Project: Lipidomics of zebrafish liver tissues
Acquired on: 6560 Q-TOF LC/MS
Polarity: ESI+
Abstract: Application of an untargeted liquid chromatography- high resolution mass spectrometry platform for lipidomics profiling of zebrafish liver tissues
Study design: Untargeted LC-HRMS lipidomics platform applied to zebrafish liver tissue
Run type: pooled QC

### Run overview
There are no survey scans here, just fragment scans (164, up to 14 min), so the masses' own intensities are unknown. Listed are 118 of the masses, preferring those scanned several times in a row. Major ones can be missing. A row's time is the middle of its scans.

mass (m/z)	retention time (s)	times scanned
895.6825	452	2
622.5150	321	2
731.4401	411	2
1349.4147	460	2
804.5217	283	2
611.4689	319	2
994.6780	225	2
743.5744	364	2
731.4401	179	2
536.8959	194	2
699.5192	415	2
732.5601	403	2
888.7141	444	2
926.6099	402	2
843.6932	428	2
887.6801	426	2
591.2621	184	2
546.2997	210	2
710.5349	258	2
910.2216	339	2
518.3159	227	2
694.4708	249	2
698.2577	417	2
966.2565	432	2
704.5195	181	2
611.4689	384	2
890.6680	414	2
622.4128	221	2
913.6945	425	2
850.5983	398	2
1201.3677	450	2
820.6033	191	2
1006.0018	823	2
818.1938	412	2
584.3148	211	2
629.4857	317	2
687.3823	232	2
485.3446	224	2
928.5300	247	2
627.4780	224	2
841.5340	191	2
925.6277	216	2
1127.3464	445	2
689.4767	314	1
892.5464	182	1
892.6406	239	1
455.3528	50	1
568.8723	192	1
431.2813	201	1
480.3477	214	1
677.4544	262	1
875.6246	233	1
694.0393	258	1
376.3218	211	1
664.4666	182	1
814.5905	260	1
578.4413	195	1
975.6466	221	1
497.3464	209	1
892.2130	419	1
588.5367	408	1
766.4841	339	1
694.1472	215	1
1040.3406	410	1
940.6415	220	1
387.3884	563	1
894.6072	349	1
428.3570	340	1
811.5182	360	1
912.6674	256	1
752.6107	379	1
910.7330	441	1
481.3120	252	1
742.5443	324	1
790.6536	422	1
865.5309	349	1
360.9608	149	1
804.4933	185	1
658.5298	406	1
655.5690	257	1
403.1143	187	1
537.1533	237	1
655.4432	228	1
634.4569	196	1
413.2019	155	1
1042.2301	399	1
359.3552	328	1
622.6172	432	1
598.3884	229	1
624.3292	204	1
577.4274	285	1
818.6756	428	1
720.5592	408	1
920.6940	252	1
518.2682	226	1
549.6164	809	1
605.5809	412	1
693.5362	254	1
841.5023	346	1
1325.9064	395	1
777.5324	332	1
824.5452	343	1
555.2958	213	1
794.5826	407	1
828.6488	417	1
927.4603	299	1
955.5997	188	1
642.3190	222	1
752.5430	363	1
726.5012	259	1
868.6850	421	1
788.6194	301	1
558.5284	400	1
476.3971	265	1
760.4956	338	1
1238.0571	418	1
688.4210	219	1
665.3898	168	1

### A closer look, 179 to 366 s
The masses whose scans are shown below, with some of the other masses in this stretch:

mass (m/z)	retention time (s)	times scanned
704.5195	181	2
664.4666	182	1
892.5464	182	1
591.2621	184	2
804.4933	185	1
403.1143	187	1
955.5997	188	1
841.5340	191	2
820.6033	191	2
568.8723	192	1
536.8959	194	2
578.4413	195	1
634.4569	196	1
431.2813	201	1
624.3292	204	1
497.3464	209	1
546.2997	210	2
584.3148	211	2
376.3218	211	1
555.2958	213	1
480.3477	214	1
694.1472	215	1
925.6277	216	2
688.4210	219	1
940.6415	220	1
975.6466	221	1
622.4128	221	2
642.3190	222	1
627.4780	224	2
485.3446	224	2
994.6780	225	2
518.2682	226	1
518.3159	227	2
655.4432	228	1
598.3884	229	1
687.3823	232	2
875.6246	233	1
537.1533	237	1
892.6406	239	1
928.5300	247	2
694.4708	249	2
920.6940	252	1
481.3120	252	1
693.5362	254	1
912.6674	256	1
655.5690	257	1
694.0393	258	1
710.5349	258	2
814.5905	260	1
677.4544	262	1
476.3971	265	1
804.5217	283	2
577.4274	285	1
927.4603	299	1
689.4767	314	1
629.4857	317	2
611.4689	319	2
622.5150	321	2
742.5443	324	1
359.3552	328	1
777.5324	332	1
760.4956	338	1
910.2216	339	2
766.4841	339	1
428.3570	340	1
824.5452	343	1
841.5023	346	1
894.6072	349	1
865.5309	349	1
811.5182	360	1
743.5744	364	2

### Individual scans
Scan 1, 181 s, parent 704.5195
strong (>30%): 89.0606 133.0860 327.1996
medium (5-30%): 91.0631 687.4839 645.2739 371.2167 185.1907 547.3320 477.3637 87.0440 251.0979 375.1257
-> Ion formula probably C34H74NO13+.
Ranked candidates for C34H70O13 [M+NH4]+: CCCCCCCCCCOCCOCCOCCOCCOCCOCCOCCOCCOCCOCCOCCOCCO 0.14; none of these 0.86

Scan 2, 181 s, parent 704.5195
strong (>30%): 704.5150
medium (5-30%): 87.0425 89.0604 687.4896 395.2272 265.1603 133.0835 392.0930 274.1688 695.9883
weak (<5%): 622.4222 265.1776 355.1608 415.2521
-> Ion formula probably C34H74NO13+. The call may need more than this one scan.

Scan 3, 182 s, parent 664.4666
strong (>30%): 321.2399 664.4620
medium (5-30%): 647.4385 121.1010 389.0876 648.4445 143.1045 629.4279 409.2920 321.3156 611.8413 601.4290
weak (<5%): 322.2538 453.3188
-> By mass alone: 121.1010 C9H13+.

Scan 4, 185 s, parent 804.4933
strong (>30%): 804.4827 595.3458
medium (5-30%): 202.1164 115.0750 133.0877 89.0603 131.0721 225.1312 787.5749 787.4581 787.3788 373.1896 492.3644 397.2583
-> Ion formula probably C44H70NO12+. This scan alone may not settle the call.

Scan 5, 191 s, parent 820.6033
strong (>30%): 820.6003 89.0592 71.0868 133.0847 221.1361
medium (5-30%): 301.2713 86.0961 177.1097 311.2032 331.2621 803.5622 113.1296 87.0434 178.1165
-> By mass alone: 89.0592 C4H9O2+, 87.0434 C4H7O2+, 86.0961 C5H12N+. Possible markers: 89.0592 (polyethylene glycol unit), 86.0961 (leucine or isoleucine immonium).

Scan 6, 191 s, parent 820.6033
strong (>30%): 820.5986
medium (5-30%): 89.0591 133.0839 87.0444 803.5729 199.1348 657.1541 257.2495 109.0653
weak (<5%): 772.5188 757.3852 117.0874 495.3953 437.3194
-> Ion formula probably C40H86NO15+. The call may need more than this one scan.

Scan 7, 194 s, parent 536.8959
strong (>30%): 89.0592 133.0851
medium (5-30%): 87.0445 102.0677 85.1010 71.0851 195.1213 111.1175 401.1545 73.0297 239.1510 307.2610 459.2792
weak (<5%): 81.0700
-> By mass alone: 111.1175 C8H15+, 89.0592 C4H9O2+, 87.0445 C4H7O2+, 85.1010 C6H13+, 71.0851 C5H11+. Possible markers: 89.0592 (polyethylene glycol unit).

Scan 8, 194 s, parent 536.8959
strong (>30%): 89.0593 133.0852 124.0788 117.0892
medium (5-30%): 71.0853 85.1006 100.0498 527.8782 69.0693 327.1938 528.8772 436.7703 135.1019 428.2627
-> By mass alone: 100.0498 C3H6N3O+, 89.0593 C4H9O2+, 85.1006 C6H13+, 71.0853 C5H11+, 69.0693 C5H9+. Possible markers: 89.0593 (polyethylene glycol unit).

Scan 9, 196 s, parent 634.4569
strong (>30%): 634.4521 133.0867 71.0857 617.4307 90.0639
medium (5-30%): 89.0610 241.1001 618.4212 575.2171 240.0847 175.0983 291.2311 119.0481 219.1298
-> Ion formula C33H64NO10+; adduct and structure open. Likely class: Benzene and substituted derivatives.

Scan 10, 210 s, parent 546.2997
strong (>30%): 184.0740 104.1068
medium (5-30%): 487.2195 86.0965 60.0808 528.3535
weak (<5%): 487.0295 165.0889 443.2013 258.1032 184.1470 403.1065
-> Losses from the precursor: C3H9N to 487.2195. By mass alone: 104.1068 C5H14NO+, 86.0965 C5H12N+, 60.0808 C3H10N+. Possible markers: 104.1068 (choline).

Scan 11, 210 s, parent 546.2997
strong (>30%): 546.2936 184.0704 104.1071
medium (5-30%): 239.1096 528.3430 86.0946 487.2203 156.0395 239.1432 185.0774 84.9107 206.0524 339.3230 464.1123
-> Losses from the precursor: C3H9N to 487.2203. By mass alone: 104.1071 C5H14NO+. Possible markers: 104.1071 (choline).

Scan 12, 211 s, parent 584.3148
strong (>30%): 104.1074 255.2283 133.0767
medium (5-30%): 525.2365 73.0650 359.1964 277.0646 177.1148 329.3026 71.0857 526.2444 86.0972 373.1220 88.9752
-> Losses from the precursor: C3H9N to 525.2365. By mass alone: 104.1074 C5H14NO+, 86.0972 C5H12N+, 71.0857 C5H11+. Possible markers: 104.1074 (choline).

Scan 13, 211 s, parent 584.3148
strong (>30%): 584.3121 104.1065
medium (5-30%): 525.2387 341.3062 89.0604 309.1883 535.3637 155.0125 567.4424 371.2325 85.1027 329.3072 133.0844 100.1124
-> Losses from the precursor: C3H9N to 525.2387. By mass alone: 104.1065 C5H14NO+, 100.1124 C6H14N+, 89.0604 C4H9O2+. Possible markers: 104.1065 (choline), 89.0604 (polyethylene glycol unit).

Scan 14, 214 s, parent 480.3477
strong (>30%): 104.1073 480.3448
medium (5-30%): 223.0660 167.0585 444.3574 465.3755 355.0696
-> Likely formula C24H50NO6P ([M+H]+, ion C24H51NO6P+). Likely class: Glycerophospholipids.

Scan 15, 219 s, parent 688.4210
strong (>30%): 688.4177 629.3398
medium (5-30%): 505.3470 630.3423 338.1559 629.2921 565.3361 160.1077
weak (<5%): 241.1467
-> Probably PC 25:1;O2, C33H64NO10P, as [M+Na]+.

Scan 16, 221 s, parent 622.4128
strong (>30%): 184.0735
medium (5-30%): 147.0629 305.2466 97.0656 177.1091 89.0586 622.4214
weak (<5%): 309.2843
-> Probably PC 23:1;O, C31H60NO9P, as [M+H]+.

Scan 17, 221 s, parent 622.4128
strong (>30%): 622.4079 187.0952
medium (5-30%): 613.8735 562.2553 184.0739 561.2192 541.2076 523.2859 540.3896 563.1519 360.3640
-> Ion formula probably C31H61NO9P+. This scan alone may not settle the call.

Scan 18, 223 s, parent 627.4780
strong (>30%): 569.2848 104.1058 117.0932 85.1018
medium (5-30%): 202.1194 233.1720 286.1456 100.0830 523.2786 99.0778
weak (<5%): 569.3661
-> By mass alone: 104.1058 C5H14NO+, 85.1018 C6H13+. Possible markers: 104.1058 (choline).

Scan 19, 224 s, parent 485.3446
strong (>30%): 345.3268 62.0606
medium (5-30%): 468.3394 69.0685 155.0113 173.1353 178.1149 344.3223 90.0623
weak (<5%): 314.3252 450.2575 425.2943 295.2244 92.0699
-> Formula candidates: C26H49N2O4S+, score 0.22. By mass alone: 62.0606 C2H8NO+.

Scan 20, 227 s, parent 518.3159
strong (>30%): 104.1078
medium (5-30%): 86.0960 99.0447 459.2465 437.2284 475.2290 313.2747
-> By mass alone: 104.1078 C5H14NO+, 99.0447 C5H7O2+, 86.0960 C5H12N+. Possible markers: 104.1078 (choline), 86.0960 (leucine or isoleucine immonium).

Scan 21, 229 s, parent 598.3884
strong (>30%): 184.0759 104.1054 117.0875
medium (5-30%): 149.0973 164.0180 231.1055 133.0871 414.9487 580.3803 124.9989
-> Peaks explained: 184.0759 C12H10NO+, 124.9989 C2H6O4P+. A weak lead: LPC 24:5, C32H56NO7P, [M+H]+.

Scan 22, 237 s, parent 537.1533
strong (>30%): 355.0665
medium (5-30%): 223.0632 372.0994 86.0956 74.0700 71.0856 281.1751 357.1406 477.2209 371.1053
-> By mass alone: 86.0956 C5H12N+, 71.0856 C5H11+. Possible markers: 86.0956 (leucine or isoleucine immonium).

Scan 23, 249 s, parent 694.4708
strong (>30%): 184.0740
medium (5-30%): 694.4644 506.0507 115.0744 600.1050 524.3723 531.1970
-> Ion formula probably C35H69NO10P+.
Ranked candidates for C35H69NO10P [M]+: CCCCCCCCCCCC(=O)OC1C(COP(=O)(O)OCC[N+](C)(C)C)OC(OC)C1OC(=O)CCCCCCCCCCC 0.26; none of these 0.74

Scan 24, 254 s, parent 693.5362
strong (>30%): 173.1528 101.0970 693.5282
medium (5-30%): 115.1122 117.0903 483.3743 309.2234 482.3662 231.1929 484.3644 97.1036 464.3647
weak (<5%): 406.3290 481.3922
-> By mass alone: 115.1122 C7H15O+, 101.0970 C6H13O+.

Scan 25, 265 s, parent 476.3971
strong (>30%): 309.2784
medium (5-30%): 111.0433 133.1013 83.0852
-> Fragments: 133.1013 C10H13+, 111.0433 C6H7O2+. Likely formula C26H50O6 ([M+NH4]+, ion C26H54NO6+). Much of the strong signal is not assigned to this ion.

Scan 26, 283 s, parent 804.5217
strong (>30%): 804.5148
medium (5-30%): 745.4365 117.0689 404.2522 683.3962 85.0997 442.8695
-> Ion formula probably C43H76NNaO9P+.

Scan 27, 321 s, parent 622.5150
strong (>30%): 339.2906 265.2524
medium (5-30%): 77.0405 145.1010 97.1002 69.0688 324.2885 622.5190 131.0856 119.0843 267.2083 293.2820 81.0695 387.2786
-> By mass alone: 145.1010 C11H13+, 131.0856 C10H11+, 97.1002 C7H13+, 81.0695 C6H9+, 69.0688 C5H9+.

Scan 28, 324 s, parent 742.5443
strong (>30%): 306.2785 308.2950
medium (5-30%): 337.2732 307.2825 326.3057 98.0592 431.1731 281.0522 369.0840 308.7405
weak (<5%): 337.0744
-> Likely formula C41H76NO8P ([M+H]+, ion C41H77NO8P+).
Ranked candidates for C41H76NO8P [M+H]+: LNAPE 18:1/N-18:2, CCCCCC=CCC=CCCCCCCCC(=O)NCCOP(=O)(O)OCC(O)COC(=O)CCCCCCCC=CCCCCCCCC 0.22; CCCCCC=CCC=CCCCCCCCC(=O)NCCOP(=O)(O)OCC(COC=CCCCCCCCCCCC(C)C)OC(=O)CC 0.11; CCCCCC=CCC=CCCCCCCCC(=O)NCCOP(=O)(O)OCC(O)COC(=O)CCCCCCCCCC=CCCCCCC 0.11; CCCCCC=CCC=CCCCCCCCC(=O)NCCOP(=O)(O)OCC(COC=CCCCCCCCCCCCC)OC(=O)CCC 0.10; CCCCCC=CCC=CCCCCCCCC(=O)NCCOP(=O)(O)OCC(COC=CCCCCCCCCCCCCCC)OC(C)=O 0.07; none of these 0.39

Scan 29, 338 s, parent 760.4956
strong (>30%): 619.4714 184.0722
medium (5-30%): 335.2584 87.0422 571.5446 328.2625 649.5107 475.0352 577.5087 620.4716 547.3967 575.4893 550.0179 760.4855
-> Ion formula probably C43H71NO8P+. Likely class: Glycerophospholipids.

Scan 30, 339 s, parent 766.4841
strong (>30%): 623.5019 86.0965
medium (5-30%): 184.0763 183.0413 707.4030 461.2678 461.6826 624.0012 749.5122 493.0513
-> Losses from the precursor: C3H9N to 707.4030. By mass alone: 86.0965 C5H12N+.

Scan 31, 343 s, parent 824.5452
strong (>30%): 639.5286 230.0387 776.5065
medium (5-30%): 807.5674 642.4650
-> Fragments are those of a phosphatidylserine. Mass fits PS 39:5, C45H78NO10P, as [M+H]+.

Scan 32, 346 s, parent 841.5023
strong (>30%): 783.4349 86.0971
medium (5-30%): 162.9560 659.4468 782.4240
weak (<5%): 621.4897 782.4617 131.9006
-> Losses from the precursor: C3H9N to 782.4240. By mass alone: 86.0971 C5H12N+. Possible markers: 86.0971 (leucine or isoleucine immonium).

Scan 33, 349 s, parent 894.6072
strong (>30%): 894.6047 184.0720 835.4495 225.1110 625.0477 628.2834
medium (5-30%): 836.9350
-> The ion is best explained as C53H85NO8P+.

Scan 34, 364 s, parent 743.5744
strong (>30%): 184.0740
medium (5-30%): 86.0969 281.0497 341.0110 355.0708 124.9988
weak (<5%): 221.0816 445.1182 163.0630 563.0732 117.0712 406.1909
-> A weak lead: SM 36:3;O3, C41H79N2O7P, [M+H]+. This scan alone may not settle the call.

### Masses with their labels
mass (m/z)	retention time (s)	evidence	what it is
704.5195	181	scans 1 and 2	tentatively C34H74NO13+
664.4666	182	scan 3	no label
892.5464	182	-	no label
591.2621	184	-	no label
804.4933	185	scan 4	tentatively C44H70NO12+
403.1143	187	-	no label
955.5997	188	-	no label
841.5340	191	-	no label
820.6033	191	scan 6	tentatively C40H86NO15+
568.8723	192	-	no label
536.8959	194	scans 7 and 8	no label
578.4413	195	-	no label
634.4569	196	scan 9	C33H64NO10+
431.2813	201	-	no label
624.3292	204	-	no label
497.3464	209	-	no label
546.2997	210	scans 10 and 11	no label
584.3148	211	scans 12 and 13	no label
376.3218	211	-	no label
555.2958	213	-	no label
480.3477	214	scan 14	probably C24H50NO6P [M+H]+
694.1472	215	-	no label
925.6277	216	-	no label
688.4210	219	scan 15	likely PC 25:1;O2, C33H64NO10P [M+Na]+
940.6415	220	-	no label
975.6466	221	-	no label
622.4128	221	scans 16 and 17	likely PC 23:1;O, C31H60NO9P [M+H]+
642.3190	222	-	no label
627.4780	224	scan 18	no label
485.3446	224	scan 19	no label
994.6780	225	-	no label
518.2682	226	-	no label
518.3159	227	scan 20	no label
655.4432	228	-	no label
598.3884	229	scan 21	tentatively LPC 24:5, C32H56NO7P [M+H]+
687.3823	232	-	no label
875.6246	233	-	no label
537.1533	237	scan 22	no label
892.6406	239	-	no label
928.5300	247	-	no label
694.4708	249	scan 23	tentatively C35H69NO10P+
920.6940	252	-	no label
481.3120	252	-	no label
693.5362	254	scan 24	no label
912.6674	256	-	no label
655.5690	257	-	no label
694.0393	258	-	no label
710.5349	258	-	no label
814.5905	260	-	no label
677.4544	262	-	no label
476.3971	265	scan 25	probably C26H50O6 [M+NH4]+ (the spectrum may be mixed)
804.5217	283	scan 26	tentatively C43H76NNaO9P+
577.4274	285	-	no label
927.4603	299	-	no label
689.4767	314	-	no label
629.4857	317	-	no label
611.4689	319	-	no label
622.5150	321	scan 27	no label
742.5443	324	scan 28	probably C41H76NO8P [M+H]+
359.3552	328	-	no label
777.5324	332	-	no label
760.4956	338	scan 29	tentatively C43H71NO8P+
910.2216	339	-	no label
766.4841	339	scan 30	no label
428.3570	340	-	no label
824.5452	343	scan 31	PS 39:5, C45H78NO10P [M+H]+
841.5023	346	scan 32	no label
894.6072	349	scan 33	C53H85NO8P+
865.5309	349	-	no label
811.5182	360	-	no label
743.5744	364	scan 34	tentatively SM 36:3;O3, C41H79N2O7P [M+H]+